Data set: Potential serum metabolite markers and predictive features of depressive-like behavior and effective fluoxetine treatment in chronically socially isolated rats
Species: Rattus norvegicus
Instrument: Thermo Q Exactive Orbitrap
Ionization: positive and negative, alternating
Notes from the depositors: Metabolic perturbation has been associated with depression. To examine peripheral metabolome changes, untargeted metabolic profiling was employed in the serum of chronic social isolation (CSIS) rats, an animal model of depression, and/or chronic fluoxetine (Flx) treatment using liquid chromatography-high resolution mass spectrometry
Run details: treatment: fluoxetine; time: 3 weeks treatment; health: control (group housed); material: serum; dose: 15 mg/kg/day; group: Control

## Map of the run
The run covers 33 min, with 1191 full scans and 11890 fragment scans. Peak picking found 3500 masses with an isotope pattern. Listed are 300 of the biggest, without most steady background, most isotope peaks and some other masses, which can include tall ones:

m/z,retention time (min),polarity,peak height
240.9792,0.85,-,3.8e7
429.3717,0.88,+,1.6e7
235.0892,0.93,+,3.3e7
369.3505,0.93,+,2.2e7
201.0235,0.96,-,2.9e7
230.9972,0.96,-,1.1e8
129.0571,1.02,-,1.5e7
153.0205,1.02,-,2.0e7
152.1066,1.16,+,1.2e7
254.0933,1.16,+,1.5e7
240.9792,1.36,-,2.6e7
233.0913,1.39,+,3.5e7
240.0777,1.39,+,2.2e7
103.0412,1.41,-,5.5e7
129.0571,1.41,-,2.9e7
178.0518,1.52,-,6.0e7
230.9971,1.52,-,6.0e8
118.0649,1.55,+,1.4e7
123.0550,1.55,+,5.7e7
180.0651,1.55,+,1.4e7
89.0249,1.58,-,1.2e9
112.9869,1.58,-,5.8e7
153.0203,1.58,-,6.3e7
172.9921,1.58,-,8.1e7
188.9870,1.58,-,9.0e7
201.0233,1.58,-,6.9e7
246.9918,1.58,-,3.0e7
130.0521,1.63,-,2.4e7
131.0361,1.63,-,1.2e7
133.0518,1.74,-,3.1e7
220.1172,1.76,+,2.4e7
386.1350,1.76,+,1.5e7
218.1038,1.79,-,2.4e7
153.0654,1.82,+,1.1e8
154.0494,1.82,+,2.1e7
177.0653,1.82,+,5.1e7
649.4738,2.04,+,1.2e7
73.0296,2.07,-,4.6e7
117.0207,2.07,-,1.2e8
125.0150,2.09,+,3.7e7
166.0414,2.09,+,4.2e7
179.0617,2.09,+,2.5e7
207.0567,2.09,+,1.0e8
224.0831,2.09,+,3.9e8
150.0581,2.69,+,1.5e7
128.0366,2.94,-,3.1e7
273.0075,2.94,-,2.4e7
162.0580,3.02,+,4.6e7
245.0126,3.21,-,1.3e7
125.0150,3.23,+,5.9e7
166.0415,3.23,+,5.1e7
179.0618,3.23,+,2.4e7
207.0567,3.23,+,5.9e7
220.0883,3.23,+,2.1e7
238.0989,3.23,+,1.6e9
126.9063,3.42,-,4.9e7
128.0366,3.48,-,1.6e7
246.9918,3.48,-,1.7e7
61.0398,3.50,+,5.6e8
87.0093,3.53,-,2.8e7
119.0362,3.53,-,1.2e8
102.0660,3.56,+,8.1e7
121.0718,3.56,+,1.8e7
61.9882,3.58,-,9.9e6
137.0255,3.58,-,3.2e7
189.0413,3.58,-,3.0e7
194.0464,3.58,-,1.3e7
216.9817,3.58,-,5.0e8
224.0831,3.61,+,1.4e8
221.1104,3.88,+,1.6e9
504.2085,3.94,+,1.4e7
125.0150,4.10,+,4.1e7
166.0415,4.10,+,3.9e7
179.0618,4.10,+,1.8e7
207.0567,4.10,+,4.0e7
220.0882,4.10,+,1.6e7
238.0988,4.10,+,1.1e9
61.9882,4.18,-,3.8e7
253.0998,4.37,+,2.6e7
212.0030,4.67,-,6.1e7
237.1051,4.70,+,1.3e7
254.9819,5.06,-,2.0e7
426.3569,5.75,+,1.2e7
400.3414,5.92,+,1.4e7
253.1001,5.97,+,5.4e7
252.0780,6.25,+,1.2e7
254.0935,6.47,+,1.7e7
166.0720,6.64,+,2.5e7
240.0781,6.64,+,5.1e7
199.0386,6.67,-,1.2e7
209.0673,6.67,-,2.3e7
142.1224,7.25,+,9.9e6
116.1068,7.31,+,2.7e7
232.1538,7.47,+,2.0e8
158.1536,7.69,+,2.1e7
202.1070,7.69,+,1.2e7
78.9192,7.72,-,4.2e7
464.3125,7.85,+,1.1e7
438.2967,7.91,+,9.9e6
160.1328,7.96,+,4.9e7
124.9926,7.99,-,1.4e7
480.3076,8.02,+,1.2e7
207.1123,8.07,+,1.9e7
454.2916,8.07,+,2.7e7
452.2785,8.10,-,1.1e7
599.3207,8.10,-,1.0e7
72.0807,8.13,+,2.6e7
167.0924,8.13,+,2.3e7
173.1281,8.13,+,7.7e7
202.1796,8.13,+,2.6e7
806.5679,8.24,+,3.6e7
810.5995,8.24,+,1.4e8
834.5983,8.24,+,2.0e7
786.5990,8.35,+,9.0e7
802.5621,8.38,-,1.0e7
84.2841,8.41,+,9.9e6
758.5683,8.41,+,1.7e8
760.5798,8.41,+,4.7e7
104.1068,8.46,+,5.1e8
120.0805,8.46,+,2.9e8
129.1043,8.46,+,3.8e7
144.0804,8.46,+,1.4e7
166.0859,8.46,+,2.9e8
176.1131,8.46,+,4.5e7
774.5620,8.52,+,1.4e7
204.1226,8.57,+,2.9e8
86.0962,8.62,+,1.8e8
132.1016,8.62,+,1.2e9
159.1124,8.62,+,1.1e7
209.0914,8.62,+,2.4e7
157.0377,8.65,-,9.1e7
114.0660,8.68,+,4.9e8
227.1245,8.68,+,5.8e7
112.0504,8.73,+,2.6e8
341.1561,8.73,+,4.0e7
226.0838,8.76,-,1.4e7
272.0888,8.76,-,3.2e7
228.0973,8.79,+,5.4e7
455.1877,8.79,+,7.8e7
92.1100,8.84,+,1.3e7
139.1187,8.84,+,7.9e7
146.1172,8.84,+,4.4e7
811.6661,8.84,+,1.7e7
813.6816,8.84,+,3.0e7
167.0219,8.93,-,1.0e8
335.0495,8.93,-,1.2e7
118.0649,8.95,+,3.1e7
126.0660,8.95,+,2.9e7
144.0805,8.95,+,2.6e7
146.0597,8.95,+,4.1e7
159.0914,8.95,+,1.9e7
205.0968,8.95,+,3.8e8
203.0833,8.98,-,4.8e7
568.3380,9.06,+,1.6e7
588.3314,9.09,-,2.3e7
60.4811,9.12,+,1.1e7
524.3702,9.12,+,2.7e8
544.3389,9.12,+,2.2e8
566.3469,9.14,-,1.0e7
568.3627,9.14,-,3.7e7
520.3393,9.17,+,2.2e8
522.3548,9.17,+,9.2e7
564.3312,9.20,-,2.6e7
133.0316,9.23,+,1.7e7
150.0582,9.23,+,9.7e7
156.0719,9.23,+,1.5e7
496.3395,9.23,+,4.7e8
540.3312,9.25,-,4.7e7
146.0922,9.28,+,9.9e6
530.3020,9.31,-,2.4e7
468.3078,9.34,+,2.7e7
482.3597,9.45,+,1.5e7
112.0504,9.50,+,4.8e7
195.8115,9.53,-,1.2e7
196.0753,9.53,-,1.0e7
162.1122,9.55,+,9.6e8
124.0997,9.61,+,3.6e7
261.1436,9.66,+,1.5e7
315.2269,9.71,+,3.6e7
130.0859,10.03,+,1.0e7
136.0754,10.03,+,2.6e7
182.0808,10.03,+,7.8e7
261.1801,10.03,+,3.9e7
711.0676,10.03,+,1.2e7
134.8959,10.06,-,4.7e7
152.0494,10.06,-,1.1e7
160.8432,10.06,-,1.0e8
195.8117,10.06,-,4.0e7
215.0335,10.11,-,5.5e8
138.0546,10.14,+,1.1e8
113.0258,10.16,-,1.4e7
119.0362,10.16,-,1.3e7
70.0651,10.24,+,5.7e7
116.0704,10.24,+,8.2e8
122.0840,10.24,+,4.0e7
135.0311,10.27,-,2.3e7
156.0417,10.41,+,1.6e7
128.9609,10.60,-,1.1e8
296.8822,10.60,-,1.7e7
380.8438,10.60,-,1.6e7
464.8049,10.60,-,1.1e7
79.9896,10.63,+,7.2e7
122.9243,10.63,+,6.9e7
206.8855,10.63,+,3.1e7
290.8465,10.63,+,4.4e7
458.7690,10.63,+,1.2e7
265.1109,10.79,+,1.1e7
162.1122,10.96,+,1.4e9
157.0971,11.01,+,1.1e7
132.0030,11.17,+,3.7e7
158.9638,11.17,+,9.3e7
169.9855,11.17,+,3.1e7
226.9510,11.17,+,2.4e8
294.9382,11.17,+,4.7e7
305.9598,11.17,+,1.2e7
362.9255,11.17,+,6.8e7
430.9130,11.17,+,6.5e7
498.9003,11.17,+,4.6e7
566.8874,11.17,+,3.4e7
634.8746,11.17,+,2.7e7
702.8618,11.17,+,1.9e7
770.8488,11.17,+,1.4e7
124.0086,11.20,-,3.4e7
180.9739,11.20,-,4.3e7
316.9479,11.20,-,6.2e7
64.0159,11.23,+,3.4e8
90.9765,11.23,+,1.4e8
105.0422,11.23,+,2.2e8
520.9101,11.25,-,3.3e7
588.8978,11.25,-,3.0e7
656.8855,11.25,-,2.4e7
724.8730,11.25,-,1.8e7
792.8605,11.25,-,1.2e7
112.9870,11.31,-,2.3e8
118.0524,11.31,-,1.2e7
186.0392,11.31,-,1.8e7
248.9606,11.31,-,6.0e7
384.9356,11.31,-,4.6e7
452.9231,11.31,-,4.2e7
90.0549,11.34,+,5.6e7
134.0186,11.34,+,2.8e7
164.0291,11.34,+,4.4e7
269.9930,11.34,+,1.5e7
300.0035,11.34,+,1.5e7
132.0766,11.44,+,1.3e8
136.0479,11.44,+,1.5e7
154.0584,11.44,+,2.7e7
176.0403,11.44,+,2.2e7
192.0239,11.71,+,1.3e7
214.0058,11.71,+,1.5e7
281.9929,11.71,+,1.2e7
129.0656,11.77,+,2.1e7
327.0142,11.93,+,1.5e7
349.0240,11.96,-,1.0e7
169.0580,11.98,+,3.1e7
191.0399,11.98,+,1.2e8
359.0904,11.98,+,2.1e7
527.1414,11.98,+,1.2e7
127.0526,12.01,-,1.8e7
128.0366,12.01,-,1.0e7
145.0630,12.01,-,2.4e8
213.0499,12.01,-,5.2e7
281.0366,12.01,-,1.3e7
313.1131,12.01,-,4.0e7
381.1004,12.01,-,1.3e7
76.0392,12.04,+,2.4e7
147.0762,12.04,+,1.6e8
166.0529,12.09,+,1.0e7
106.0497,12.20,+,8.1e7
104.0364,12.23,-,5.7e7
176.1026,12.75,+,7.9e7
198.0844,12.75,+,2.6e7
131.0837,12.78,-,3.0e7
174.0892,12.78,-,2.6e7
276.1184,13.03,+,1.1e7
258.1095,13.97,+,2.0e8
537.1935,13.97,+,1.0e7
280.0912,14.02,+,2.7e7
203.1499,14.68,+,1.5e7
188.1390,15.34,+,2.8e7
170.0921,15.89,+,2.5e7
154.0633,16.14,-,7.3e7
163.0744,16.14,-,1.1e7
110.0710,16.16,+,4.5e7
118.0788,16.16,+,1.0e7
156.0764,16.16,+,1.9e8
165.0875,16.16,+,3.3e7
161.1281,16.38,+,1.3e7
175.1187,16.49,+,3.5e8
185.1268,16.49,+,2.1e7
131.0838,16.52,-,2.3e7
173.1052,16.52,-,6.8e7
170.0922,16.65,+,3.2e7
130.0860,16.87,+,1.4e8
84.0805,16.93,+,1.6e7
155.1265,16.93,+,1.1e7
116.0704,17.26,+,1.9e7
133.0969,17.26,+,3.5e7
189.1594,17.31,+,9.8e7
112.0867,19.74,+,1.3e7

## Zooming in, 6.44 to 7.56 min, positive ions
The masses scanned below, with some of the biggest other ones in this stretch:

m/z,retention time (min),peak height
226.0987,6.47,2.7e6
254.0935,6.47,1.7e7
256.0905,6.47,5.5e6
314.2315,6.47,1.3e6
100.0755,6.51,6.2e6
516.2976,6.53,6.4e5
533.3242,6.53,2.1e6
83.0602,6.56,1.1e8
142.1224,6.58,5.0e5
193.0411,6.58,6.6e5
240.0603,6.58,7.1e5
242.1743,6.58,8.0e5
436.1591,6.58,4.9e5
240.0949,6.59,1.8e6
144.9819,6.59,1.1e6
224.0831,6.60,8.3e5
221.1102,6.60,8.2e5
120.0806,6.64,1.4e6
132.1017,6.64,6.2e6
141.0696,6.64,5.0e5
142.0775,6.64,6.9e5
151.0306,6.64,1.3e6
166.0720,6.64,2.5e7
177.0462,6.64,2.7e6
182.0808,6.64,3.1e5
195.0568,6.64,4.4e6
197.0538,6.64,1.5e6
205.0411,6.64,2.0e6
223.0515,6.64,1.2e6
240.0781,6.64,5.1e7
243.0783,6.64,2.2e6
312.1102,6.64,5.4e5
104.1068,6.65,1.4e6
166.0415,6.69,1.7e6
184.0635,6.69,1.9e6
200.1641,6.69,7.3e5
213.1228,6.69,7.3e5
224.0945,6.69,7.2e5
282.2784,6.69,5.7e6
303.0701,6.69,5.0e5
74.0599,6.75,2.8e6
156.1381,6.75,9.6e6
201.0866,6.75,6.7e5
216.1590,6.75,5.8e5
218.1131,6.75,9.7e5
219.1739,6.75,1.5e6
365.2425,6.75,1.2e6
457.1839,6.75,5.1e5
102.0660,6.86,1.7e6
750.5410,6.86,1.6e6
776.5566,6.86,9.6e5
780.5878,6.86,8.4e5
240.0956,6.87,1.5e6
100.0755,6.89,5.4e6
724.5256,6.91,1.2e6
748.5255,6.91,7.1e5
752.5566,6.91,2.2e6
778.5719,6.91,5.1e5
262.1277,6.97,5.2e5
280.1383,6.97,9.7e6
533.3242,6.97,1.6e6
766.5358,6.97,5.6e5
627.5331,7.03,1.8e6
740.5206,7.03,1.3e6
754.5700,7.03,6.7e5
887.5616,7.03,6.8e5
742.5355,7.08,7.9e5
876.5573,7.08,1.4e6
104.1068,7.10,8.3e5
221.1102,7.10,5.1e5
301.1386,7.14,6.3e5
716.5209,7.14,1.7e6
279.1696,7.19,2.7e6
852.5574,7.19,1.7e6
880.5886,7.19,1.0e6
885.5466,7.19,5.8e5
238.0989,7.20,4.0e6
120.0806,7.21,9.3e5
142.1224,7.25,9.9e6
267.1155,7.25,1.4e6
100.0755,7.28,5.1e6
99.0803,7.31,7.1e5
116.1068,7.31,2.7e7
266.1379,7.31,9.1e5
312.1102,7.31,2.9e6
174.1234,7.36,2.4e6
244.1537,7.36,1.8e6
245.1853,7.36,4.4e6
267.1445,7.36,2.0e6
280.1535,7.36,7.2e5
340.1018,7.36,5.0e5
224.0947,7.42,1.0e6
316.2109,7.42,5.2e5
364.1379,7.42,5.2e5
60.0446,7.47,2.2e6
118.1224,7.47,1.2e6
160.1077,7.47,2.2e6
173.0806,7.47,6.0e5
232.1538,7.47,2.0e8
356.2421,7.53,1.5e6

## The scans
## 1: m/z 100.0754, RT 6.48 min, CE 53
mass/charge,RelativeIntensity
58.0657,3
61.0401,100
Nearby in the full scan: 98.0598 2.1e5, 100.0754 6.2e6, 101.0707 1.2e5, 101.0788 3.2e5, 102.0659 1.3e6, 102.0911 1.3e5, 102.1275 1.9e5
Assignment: Tentative composition C5H10NO+. A better scan would help confirm this. Some main peaks are unassigned, so the spectrum may be mixed.

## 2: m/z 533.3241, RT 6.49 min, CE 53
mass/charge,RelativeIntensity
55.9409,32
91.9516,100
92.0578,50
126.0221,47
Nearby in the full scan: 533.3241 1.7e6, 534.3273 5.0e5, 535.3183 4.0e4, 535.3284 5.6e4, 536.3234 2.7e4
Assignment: Tentative composition C26H49N2O7S+. A better scan would help confirm this. Some main peaks are unassigned, so the spectrum may be mixed.

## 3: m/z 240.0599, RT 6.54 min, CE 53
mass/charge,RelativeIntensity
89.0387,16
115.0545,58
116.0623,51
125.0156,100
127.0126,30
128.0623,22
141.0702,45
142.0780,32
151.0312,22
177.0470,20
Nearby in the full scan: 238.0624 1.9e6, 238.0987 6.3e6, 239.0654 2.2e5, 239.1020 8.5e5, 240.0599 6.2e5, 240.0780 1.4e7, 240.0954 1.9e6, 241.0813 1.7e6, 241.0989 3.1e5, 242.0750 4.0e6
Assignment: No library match. No confident formula. The spectrum may be mixed.

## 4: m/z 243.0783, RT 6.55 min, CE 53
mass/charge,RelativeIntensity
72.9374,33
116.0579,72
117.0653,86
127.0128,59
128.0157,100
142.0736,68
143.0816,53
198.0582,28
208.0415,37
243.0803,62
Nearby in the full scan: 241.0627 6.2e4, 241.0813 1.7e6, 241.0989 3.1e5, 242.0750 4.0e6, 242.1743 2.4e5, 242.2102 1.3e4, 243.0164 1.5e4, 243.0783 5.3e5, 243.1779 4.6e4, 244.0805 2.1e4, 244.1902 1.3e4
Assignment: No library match. No confident formula. Neutral losses: H2O + NH3 to 208.0415, CH3NO to 198.0582.

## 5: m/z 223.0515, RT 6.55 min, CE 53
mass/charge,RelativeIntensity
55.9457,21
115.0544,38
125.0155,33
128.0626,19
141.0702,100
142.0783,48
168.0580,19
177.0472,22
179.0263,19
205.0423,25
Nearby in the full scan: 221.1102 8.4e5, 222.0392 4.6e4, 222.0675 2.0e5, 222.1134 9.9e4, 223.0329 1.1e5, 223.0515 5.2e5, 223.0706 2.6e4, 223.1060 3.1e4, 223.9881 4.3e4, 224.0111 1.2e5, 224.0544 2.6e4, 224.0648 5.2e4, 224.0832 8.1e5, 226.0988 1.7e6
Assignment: C12H12ClO2+; most likely C12H11ClO2 as [M+H]+. No structure assigned.
Assigned peaks:
- 115.0544 C9H7+
- 125.0155 C7H6Cl+ (C5H6O2 lost)
- 128.0626 C10H8+•
- 141.0702 C11H9+ (CH3ClO2 lost)
- 142.0783 C11H10+•
- 177.0472 C11H10Cl+ (CH2O2 lost)
- 179.0263 C10H8ClO+ (C2H4O lost)
- 205.0423 C12H10ClO+ (H2O lost)

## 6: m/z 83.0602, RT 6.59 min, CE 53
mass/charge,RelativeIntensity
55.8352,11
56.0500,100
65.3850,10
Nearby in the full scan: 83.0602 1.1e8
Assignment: C4H7N2+; most likely C4H6N2 as [M+H]+. No structure assigned. A better scan would help confirm this.
Chance of each structure for C4H6N2 [M+H]+:
- Fomepizole, Cc1cn[nH]c1, p=47%
- 4-methylimidazole, Cc1cnc[nH]1, p=5%
- N-methylpyrazole, Cn1cccn1, p=3%
- none of these, p=45%
Assigned peaks:
- 56.0500 C3H6N+ (HCN lost)

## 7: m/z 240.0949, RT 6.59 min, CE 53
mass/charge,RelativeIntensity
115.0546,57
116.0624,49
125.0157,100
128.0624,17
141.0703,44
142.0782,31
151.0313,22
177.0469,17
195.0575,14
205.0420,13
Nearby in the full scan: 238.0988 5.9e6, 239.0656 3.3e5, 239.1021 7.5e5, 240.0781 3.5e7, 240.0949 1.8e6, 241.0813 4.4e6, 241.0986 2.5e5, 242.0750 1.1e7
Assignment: Tentative composition C13H17ClNO+. What was isolated is the M+2 isotope of that ion. The spectrum may be mixed.

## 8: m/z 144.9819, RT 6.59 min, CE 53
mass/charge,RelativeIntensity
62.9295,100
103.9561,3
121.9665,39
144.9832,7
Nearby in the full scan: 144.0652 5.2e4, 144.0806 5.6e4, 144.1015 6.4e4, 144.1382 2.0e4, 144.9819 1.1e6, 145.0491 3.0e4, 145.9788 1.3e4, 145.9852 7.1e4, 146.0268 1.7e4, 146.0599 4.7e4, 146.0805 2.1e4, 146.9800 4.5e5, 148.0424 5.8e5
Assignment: Reads as inorganic or metal-containing ion.

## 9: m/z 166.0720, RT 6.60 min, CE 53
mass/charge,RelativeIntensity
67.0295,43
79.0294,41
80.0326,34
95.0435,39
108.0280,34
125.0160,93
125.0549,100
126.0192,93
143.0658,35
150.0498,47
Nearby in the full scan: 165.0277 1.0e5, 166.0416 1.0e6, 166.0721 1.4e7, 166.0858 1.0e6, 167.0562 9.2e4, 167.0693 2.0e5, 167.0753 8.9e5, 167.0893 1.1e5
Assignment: C6H8N5O+; most likely C6H7N5O as [M+H]+. No structure assigned. Some main peaks are unassigned, so the spectrum may be mixed.

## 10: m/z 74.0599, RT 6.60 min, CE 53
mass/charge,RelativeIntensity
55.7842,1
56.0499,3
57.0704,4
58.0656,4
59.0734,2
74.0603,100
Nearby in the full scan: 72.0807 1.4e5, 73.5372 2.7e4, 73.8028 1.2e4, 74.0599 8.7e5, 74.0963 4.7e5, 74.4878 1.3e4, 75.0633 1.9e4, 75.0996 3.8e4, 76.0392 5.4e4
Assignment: C3H8NO+; most likely C3H7NO as [M+H]+. No structure assigned.

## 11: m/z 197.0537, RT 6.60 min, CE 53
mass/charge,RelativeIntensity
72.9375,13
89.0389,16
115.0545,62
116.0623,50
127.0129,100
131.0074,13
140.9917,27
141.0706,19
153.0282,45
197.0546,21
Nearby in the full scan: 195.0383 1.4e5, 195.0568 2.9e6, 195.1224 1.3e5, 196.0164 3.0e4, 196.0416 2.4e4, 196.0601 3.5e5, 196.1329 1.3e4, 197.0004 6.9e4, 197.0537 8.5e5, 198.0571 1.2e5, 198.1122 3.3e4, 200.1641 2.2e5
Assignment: Ion formula C11H12ClO+; adduct and structure open. What was isolated is the M+2 isotope of that ion.

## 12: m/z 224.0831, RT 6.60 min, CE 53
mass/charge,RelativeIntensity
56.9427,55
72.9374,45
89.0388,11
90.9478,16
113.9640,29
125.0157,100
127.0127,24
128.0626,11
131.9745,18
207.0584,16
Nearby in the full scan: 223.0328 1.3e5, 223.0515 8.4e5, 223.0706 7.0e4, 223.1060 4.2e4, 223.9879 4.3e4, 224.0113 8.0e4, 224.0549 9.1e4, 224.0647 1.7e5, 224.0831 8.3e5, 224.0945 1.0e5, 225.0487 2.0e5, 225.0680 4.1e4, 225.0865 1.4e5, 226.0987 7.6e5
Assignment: Ion formula C12H15ClNO+; adduct and structure open. Some main peaks are unassigned, so the spectrum may be mixed.

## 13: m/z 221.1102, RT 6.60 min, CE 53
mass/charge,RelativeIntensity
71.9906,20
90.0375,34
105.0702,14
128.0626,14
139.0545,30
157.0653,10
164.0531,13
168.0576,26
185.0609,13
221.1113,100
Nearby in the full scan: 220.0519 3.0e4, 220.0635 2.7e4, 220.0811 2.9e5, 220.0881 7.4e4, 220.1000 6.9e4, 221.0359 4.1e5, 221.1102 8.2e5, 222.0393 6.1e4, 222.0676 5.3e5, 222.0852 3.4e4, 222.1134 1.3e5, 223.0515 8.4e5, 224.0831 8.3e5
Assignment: Likely Xylazine, Cc1cccc(C)c1NC1=NCCCS1 (C12H16N2S, [M+H]+). Class: Benzene and substituted derivatives.
Chance of each structure for C12H16N2S [M+H]+:
- Xylazine, Cc1cccc(C)c1NC1=NCCCS1, p=76%
- none of these, p=24%
Assigned peaks:
- 71.9906 C2H2NS+
- 90.0375 C3H8NS+
- 105.0702 C8H9+
- 128.0626 C10H8+•
- 164.0531 C9H10NS+ (C3H7N lost)
- 221.1113 C12H17N2S+ precursor

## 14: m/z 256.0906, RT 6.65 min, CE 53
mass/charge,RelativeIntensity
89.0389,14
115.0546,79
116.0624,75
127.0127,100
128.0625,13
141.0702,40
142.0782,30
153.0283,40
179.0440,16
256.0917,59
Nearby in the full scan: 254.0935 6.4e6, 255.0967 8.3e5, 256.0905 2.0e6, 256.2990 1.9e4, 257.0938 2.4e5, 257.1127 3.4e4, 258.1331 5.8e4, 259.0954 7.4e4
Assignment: Ion formula C13H17ClNO2+; adduct and structure open. What was isolated is the M+2 isotope of that ion.

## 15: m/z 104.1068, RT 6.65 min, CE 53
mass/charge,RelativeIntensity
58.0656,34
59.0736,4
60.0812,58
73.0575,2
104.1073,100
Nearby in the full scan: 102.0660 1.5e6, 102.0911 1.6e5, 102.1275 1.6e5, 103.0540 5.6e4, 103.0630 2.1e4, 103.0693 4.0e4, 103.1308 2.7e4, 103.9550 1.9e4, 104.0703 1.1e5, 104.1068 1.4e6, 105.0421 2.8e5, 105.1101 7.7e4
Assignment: Tentatively Choline, C[N+](C)(C)CCO or a related isomer (C5H14NO, [M]+).
Chance of each structure for C5H14NO [M]+:
- Choline, C[N+](C)(C)CCO, p=47%
- none of these, p=53%
Assigned peaks:
- 58.0656 C3H8N+ (C2H6O lost)
- 60.0812 C3H10N+ (C2H4O lost)
- 104.1073 C5H14NO+ precursor

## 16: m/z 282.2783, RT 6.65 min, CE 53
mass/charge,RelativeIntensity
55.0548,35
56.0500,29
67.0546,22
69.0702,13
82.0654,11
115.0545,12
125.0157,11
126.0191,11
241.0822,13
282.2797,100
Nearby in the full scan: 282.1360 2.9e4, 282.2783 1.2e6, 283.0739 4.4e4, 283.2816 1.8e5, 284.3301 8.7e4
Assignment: Tentatively the lipid SPB 18:1;O2 (C18H37NO2, [M+H-H2O]+).
Assigned peaks:
- 55.0548 C4H7+
- 56.0500 C3H6N+
- 67.0546 C5H7+
- 69.0702 C5H9+
- 82.0654 C5H8N+
- 282.2797 C18H36NO+ precursor

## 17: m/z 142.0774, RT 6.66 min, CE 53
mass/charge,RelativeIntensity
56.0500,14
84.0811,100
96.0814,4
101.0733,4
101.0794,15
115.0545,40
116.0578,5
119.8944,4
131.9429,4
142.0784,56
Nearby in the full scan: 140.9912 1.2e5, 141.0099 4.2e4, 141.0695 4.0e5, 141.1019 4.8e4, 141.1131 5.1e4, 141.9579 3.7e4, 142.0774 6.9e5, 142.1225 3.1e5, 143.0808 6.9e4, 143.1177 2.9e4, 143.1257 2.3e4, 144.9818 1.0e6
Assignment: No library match. No confident formula.

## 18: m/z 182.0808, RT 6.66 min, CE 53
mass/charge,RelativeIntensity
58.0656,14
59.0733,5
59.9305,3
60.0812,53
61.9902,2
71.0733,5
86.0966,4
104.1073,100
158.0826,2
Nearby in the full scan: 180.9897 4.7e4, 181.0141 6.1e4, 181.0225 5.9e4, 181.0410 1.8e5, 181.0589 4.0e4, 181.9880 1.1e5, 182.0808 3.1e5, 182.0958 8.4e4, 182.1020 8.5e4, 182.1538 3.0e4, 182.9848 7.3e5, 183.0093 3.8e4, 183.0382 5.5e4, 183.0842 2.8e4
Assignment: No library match. No confident formula. The spectrum may be mixed.

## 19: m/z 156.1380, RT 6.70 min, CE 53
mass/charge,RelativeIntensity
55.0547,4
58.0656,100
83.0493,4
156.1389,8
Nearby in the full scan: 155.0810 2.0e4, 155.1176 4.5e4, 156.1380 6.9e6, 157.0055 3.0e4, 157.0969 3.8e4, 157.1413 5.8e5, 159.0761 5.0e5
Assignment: Likely Triacetonamine, CC1(C)CC(=O)CC(C)(C)N1 (C9H17NO, [M+H]+).
Chance of each structure for C9H17NO [M+H]+:
- Triacetonamine, CC1(C)CC(=O)CC(C)(C)N1, p=86%
- none of these, p=14%
Assigned peaks:
- 58.0656 C3H8N+ (C6H10O lost)
- 83.0493 C5H7O+ (C4H11N lost)
- 156.1389 C9H18NO+ precursor

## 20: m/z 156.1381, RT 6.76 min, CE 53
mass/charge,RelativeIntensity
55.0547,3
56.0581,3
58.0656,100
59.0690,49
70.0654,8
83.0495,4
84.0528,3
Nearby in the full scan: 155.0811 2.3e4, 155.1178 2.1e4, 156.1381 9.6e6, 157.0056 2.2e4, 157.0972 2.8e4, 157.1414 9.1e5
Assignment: Likely Triacetonamine, CC1(C)CC(=O)CC(C)(C)N1 (C9H17NO, [M+H]+).
Chance of each structure for C9H17NO [M+H]+:
- Triacetonamine, CC1(C)CC(=O)CC(C)(C)N1, p=86%
- none of these, p=14%
Assigned peaks:
- 58.0656 C3H8N+ (C6H10O lost)
- 70.0654 C4H8N+ (C5H10O lost)
- 83.0495 C5H7O+ (C4H11N lost)

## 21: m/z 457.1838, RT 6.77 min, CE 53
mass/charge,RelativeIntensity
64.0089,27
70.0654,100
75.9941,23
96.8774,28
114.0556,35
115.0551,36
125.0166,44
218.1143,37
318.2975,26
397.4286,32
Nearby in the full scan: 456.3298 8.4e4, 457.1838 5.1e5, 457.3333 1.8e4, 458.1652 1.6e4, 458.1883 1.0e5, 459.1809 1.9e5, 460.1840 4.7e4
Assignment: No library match. No confident formula.

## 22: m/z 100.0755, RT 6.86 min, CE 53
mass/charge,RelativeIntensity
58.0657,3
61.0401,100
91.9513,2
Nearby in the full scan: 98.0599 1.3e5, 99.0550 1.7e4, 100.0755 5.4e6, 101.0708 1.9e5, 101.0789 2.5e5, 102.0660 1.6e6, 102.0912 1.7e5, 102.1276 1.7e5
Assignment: Tentative composition C5H10NO+. A better scan would help confirm this. Some main peaks are unassigned, so the spectrum may be mixed.

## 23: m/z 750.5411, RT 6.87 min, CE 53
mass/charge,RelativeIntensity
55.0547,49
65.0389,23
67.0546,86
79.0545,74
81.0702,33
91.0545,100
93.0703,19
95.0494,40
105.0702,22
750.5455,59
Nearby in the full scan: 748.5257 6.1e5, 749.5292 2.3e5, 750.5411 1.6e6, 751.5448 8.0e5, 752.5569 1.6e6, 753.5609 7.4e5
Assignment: Tentatively the lipid PE O-38:6 (C43H76NO7P, [M+H]+).
Assigned peaks:
- 55.0547 C4H7+
- 65.0389 C5H5+
- 67.0546 C5H7+
- 79.0545 C6H7+
- 81.0702 C6H9+
- 91.0545 C7H7+
- 93.0703 C7H9+
- 95.0494 C6H7O+
- 105.0702 C8H9+
- 750.5455 C43H77NO7P+ precursor

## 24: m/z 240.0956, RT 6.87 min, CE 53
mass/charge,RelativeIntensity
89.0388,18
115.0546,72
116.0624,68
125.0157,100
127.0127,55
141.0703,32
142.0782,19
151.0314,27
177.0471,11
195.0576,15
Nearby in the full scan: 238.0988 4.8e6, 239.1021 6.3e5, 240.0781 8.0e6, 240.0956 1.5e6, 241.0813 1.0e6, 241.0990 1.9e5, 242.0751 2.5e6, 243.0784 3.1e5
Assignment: Ion formula C13H17ClNO+; adduct and structure open. What was isolated is the M+2 isotope of that ion. The spectrum may be mixed.

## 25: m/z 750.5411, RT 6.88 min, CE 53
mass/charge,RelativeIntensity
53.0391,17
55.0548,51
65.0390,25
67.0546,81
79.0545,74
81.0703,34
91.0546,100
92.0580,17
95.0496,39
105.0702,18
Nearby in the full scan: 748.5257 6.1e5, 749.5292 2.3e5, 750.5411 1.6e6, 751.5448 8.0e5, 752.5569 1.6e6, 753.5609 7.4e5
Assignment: Tentative composition C43H77NO7P+.
Assigned peaks:
- 53.0391 C4H5+
- 55.0548 C4H7+
- 65.0390 C5H5+
- 67.0546 C5H7+
- 79.0545 C6H7+
- 81.0703 C6H9+
- 91.0546 C7H7+
- 95.0496 C6H7O+
- 105.0702 C8H9+

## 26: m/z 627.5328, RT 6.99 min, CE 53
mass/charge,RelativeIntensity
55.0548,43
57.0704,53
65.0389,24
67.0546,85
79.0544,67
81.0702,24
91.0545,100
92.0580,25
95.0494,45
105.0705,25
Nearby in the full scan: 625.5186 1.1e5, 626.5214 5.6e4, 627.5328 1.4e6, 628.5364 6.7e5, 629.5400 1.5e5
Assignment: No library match. Formula candidates: C41H71O4+, score 0.87. If C41H71O4+: assigned ions: 105.0705 C8H9+, 95.0494 C6H7O+, 91.0545 C7H7+, 81.0702 C6H9+, 79.0544 C6H7+, 67.0546 C5H7+, 65.0389 C5H5+, 57.0704 C4H9+, 55.0548 C4H7+.

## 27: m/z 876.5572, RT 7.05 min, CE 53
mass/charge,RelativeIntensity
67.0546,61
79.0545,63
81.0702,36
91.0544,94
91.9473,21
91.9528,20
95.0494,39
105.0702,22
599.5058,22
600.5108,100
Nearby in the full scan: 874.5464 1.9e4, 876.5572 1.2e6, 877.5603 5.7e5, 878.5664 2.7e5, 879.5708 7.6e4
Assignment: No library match. No confident formula.

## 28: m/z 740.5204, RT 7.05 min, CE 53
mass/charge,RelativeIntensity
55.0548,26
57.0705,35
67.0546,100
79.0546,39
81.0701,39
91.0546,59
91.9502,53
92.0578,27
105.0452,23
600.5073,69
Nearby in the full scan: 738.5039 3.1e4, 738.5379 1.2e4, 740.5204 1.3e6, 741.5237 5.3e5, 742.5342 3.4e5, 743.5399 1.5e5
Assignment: Ion formula C41H75NO8P+; adduct and structure open.
Assigned peaks:
- 55.0548 C4H7+
- 57.0705 C4H9+
- 67.0546 C5H7+
- 79.0546 C6H7+
- 81.0701 C6H9+
- 91.0546 C7H7+

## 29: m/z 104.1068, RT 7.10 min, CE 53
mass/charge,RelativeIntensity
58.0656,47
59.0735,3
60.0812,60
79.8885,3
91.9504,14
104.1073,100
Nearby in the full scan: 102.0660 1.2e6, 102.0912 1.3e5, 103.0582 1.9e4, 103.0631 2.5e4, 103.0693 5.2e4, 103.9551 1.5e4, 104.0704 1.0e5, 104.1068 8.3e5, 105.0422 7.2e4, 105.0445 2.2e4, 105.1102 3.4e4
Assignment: Choline, C[N+](C)(C)CCO; C5H14NO, [M]+. No standard was run.
Chance of each structure for C5H14NO [M]+:
- Choline, C[N+](C)(C)CCO, p=92%
- none of these, p=8%
Assigned peaks:
- 58.0656 C3H8N+ dimethyliminium
- 60.0812 C3H10N+ protonated trimethylamine
- 104.1073 C5H14NO+ precursor

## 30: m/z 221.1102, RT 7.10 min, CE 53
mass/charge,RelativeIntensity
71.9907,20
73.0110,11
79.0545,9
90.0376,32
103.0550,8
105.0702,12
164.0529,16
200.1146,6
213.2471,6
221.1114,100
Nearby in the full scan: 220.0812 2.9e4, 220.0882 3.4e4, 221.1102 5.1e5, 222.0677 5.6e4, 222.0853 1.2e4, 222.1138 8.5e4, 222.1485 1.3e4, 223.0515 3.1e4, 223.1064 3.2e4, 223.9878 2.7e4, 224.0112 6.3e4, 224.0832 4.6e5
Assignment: [M+H]+ of C12H16N2S. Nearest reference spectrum Xylazine, Cc1cccc(C)c1NC1=NCCCS1; the fit is partial, so an isomer is as likely.
Assigned peaks:
- 71.9907 C2H2NS+
- 73.0110 C3H5S+
- 90.0376 C3H8NS+
- 103.0550 C8H7+
- 105.0702 C8H9+
- 164.0529 C9H10NS+ (C3H7N lost)
- 221.1114 C12H17N2S+ precursor

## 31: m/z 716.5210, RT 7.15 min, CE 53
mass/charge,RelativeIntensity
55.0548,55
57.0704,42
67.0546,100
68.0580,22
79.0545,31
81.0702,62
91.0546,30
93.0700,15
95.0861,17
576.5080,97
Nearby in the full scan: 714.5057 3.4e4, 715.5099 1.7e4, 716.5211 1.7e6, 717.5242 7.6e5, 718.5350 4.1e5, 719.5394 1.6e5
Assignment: Tentative composition C39H75NO8P+.
Assigned peaks:
- 55.0548 C4H7+
- 57.0704 C4H9+
- 67.0546 C5H7+
- 79.0545 C6H7+
- 81.0702 C6H9+
- 91.0546 C7H7+
- 93.0700 C7H9+
- 95.0861 C7H11+

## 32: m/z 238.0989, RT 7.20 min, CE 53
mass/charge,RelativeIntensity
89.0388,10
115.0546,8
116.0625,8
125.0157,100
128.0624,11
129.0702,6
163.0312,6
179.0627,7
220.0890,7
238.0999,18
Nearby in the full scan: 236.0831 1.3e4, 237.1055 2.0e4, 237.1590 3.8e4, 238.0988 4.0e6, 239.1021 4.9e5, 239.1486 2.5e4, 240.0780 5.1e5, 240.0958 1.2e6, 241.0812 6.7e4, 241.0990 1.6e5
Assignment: Ketamine, C13H16ClNO, [M+H]+, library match (level 2). SMILES CNC1(c2ccccc2Cl)CCCCC1=O.
Assigned peaks:
- 89.0388 C7H5+
- 115.0546 C9H7+
- 125.0157 C7H6Cl+ chlorobenzyl
- 128.0624 C10H8+•
- 129.0702 C10H9+
- 163.0312 C10H8Cl+ (C3H9NO lost)
- 238.0999 C13H17ClNO+ precursor

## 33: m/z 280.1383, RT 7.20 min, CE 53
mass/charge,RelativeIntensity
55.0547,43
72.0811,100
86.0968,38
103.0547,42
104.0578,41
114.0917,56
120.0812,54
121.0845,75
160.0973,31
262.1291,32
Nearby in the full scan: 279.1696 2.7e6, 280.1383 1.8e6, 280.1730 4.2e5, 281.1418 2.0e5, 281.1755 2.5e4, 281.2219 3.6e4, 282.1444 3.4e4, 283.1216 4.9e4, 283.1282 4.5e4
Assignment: C11H22NO7+; most likely C11H21NO7 as [M+H]+. No structure assigned.
Chance of each structure for C11H21NO7 [M+H]+:
- CC(C)C(NC1OC(CO)C(O)C(O)C1O)C(=O)O, p=14%
- CC(C)C(NC(C=O)C(O)C(O)C(O)CO)C(=O)O, p=12%
- Fructosyl valine, CC(C)C(NC1(CO)OC(CO)C(O)C1O)C(=O)O, p=4%
- CC(C)C(N)C(=O)OC(C=O)C(O)C(O)C(O)CO, p=3%
- none of these, p=67%
Assigned peaks:
- 55.0547 C4H7+
- 72.0811 C4H10N+
- 86.0968 C5H12N+
- 103.0547 C8H7+
- 114.0917 C6H12NO+
- 120.0812 C8H10N+
- 160.0973 C7H14NO3+
- 262.1291 C11H20NO6+ (H2O lost)

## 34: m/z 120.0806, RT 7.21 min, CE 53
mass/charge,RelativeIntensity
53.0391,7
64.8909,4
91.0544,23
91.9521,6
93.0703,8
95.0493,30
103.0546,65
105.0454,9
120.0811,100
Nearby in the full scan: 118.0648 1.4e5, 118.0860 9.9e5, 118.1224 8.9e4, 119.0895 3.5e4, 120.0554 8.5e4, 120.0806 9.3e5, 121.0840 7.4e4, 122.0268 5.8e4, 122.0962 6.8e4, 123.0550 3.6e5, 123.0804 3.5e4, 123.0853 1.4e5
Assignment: Ion formula C8H10N+; adduct and structure open. Possibly formed in the source.
Assigned peaks:
- 53.0391 C4H5+ (C4H5N lost)
- 91.0544 C7H7+ (CH3N lost)
- 93.0703 C7H9+ (HCN lost)
- 103.0546 C8H7+ (NH3 lost)
- 120.0811 C8H10N+ precursor

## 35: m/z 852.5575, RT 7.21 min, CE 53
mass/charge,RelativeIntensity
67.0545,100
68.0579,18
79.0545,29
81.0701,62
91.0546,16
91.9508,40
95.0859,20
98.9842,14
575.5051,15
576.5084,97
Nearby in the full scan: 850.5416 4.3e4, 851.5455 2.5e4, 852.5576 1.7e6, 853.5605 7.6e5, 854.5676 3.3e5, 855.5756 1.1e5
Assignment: Likely the lipid PI 34:2 (C43H79O13P, [M+NH4]+). A better scan would help confirm this.
Assigned peaks:
- 67.0545 C5H7+
- 79.0545 C6H7+
- 81.0701 C6H9+
- 91.0546 C7H7+
- 95.0859 C7H11+
- 98.9842 H4O4P+
- 575.5051 C37H67O4+

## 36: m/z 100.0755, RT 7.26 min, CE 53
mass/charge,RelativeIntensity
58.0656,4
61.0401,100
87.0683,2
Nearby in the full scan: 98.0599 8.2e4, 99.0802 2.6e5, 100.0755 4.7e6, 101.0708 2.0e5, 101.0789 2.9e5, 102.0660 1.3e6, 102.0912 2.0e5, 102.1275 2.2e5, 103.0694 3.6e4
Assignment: Tentative composition C5H10NO+. Some main peaks are unassigned, so the spectrum may be mixed.

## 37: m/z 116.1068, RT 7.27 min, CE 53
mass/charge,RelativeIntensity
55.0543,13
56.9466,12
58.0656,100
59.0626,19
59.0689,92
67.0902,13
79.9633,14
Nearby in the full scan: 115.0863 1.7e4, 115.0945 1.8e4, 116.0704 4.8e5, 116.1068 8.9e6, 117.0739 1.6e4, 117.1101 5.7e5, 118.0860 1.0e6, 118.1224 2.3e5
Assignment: Ion formula C6H14NO+; adduct and structure open. Some main peaks are unassigned, so the spectrum may be mixed.

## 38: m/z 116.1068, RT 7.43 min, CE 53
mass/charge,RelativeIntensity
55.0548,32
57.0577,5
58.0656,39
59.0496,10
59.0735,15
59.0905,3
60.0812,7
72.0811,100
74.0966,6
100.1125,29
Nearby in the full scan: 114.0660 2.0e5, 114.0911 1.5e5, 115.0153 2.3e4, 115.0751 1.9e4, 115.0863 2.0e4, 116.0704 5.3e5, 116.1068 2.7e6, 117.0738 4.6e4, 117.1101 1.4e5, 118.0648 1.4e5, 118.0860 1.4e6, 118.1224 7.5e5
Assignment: Ion formula C6H14NO+; adduct and structure open.
Assigned peaks:
- 55.0548 C4H7+ (C2H7NO lost)
- 58.0656 C3H8N+ (C3H6O lost)
- 59.0496 C3H7O+ (C3H7N lost)
- 60.0812 C3H10N+ (C3H4O lost)
- 72.0811 C4H10N+ (C2H4O lost)
- 74.0966 C4H12N+ (C2H2O lost)

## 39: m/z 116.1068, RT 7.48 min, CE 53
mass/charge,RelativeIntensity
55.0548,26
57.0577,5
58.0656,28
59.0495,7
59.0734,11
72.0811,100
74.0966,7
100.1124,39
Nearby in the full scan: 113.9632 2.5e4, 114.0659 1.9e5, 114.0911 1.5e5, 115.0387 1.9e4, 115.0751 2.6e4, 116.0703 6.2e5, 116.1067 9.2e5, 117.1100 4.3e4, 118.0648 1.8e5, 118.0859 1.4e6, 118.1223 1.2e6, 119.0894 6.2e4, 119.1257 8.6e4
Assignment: Ion formula C6H14NO+; adduct and structure open.
Assigned peaks:
- 55.0548 C4H7+ (C2H7NO lost)
- 58.0656 C3H8N+ (C3H6O lost)
- 59.0495 C3H7O+ (C3H7N lost)
- 72.0811 C4H10N+ (C2H4O lost)
- 74.0966 C4H12N+ (C2H2O lost)

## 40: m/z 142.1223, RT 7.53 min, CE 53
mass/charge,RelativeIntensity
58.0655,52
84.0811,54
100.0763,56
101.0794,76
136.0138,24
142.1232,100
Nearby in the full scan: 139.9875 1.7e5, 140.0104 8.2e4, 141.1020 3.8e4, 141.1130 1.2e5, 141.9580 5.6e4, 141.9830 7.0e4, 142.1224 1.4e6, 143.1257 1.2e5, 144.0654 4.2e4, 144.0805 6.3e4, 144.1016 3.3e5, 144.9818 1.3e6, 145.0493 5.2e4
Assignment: Ion formula C8H16NO+; adduct and structure open.
Chance of each structure for C8H16NO [M]+:
- dimethyl-(2-oxopropyl)-prop-2-enylazanium, C=CC[N+](C)(C)CC(C)=O, p=46%
- 2-acetyl-1,1-dimethylpyrrolidin-1-ium, CC(=O)C1CCC[N+]1(C)C, p=9%
- none of these, p=45%
Assigned peaks:
- 58.0655 C3H8N+ (C5H8O lost)
- 84.0811 C5H10N+ (C3H6O lost)
- 100.0763 C5H10NO+ (C3H6 lost)
- 142.1232 C8H16NO+ precursor

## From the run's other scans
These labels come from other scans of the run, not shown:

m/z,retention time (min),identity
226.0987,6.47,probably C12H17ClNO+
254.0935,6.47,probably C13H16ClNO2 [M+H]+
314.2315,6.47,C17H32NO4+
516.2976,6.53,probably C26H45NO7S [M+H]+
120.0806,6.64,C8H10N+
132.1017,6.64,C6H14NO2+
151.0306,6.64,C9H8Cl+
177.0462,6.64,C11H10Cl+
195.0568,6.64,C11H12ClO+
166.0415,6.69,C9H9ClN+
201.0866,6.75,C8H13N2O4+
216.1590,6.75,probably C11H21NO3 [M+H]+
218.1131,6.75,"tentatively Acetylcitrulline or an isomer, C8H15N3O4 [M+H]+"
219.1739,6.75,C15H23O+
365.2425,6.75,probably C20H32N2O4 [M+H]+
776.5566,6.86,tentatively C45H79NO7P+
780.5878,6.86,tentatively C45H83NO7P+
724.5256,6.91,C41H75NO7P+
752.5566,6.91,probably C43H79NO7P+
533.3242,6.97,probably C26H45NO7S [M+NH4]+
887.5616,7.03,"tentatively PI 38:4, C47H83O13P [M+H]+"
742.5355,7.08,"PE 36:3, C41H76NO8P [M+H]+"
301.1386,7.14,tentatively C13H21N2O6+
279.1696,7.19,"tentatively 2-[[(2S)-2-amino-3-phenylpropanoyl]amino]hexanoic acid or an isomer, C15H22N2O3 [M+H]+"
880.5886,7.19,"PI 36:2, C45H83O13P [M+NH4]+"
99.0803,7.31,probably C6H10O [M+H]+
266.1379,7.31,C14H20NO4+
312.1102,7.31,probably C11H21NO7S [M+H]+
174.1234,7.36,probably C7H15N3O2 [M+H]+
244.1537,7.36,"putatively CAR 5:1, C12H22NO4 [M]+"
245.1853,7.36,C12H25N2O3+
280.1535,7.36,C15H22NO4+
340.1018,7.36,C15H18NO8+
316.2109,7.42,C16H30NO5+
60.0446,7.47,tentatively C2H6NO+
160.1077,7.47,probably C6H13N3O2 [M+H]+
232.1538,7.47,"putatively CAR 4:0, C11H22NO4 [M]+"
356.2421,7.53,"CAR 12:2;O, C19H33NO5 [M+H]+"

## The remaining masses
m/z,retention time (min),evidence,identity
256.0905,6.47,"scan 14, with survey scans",probably an isotope peak of 254.0935
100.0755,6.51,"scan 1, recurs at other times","tentatively C5H10NO+ (the spectrum may be mixed) (perhaps background, or a peak's tail)"
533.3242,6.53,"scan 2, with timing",probably [M+NH4]+ of the molecule that gives 516.2976 (C26H45NO7S)
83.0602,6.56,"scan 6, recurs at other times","probably C4H6N2 [M+H]+ (perhaps background, or a peak's tail)"
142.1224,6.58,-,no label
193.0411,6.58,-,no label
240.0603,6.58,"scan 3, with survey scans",probably an isotope peak of 238.0624
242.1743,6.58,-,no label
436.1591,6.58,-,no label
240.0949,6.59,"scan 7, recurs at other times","perhaps an isotope peak of C13H17ClNO+ (perhaps background, or a peak's tail)"
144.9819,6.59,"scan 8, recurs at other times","probably an inorganic or metal-containing ion (perhaps background, or a peak's tail)"
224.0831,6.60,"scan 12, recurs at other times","probably C12H15ClNO+ (the spectrum may be mixed) (perhaps background, or a peak's tail)"
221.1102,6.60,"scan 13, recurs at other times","likely Xylazine, C12H16N2S [M+H]+ (perhaps background, or a peak's tail)"
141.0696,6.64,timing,probably an in-source fragment of the molecule that gives 223.0515 (C12H11ClO2)
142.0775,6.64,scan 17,no label
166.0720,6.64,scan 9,probably C6H7N5O [M+H]+ (the spectrum may be mixed)
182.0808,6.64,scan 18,no label
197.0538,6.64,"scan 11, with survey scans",probably an isotope peak of 195.0568
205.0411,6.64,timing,probably [M+H-H2O]+ of the molecule that gives 223.0515 (C12H11ClO2)
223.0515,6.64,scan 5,probably C12H11ClO2 [M+H]+
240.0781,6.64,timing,probably [M+NH4]+ of the molecule that gives 223.0515 (C12H11ClO2)
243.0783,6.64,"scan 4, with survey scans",probably an isotope peak of 240.0781
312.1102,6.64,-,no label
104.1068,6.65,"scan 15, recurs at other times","tentatively Choline or an isomer, C5H14NO [M]+ (perhaps background, or a peak's tail)"
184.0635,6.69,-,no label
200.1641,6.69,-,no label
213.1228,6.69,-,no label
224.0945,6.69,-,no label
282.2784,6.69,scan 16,"tentatively SPB 18:1;O2, C18H37NO2 [M+H-H2O]+"
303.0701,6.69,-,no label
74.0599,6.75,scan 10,probably C3H7NO [M+H]+
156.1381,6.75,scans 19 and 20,"likely Triacetonamine, C9H17NO [M+H]+, usually a lab contaminant"
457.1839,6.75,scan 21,no label
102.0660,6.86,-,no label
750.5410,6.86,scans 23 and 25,"tentatively PE O-38:6, C43H76NO7P [M+H]+"
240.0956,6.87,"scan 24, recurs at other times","perhaps an isotope peak of C13H17ClNO+ (perhaps background, or a peak's tail)"
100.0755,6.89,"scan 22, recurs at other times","tentatively C5H10NO+ (the spectrum may be mixed) (perhaps background, or a peak's tail)"
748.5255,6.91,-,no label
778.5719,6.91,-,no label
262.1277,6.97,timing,probably [M+H-H2O]+ of the molecule that gives 280.1383 (C11H21NO7)
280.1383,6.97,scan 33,probably C11H21NO7 [M+H]+
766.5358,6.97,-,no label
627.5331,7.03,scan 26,no label
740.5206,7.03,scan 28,C41H75NO8P+
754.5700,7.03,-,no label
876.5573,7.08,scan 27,no label
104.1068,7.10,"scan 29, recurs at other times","Choline, C5H14NO [M]+ (perhaps background, or a peak's tail)"
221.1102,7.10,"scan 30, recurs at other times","tentatively Xylazine or an isomer, C12H16N2S [M+H]+ (perhaps background, or a peak's tail)"
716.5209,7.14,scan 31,tentatively C39H75NO8P+
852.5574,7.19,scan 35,"likely PI 34:2, C43H79O13P [M+NH4]+"
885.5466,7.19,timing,probably [M+Na]+ of the molecule that gives 880.5886 (PI 36:2)
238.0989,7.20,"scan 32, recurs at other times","putatively Ketamine, C13H16ClNO [M+H]+ (perhaps background, or a peak's tail)"
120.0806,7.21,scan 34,C8H10N+
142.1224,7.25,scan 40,C8H16NO+
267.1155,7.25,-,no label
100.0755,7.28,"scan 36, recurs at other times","tentatively C5H10NO+ (the spectrum may be mixed) (perhaps background, or a peak's tail)"
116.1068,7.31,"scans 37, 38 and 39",probably C6H14NO+ (the spectrum may be mixed)
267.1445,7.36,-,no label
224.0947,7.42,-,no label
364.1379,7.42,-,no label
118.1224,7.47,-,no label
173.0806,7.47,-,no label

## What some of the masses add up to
- At 6.53 min, 2 masses probably come from one molecule, C26H45NO7S: 516.2976 [M+H]+ and 533.3242 [M+NH4]+.
- At 6.64 min, 4 masses probably come from one molecule, C12H11ClO2: 223.0515 [M+H]+, 240.0781 [M+NH4]+, 205.0411 [M+H-H2O]+ and 141.0696 fragment.
- At 6.97 min, 2 masses probably come from one molecule, C11H21NO7: 280.1383 [M+H]+ and 262.1277 [M+H-H2O]+.
- At 7.19 min, 2 masses probably come from one molecule, PI 36:2 (C45H83O13P): 880.5886 [M+NH4]+ and 885.5466 [M+Na]+.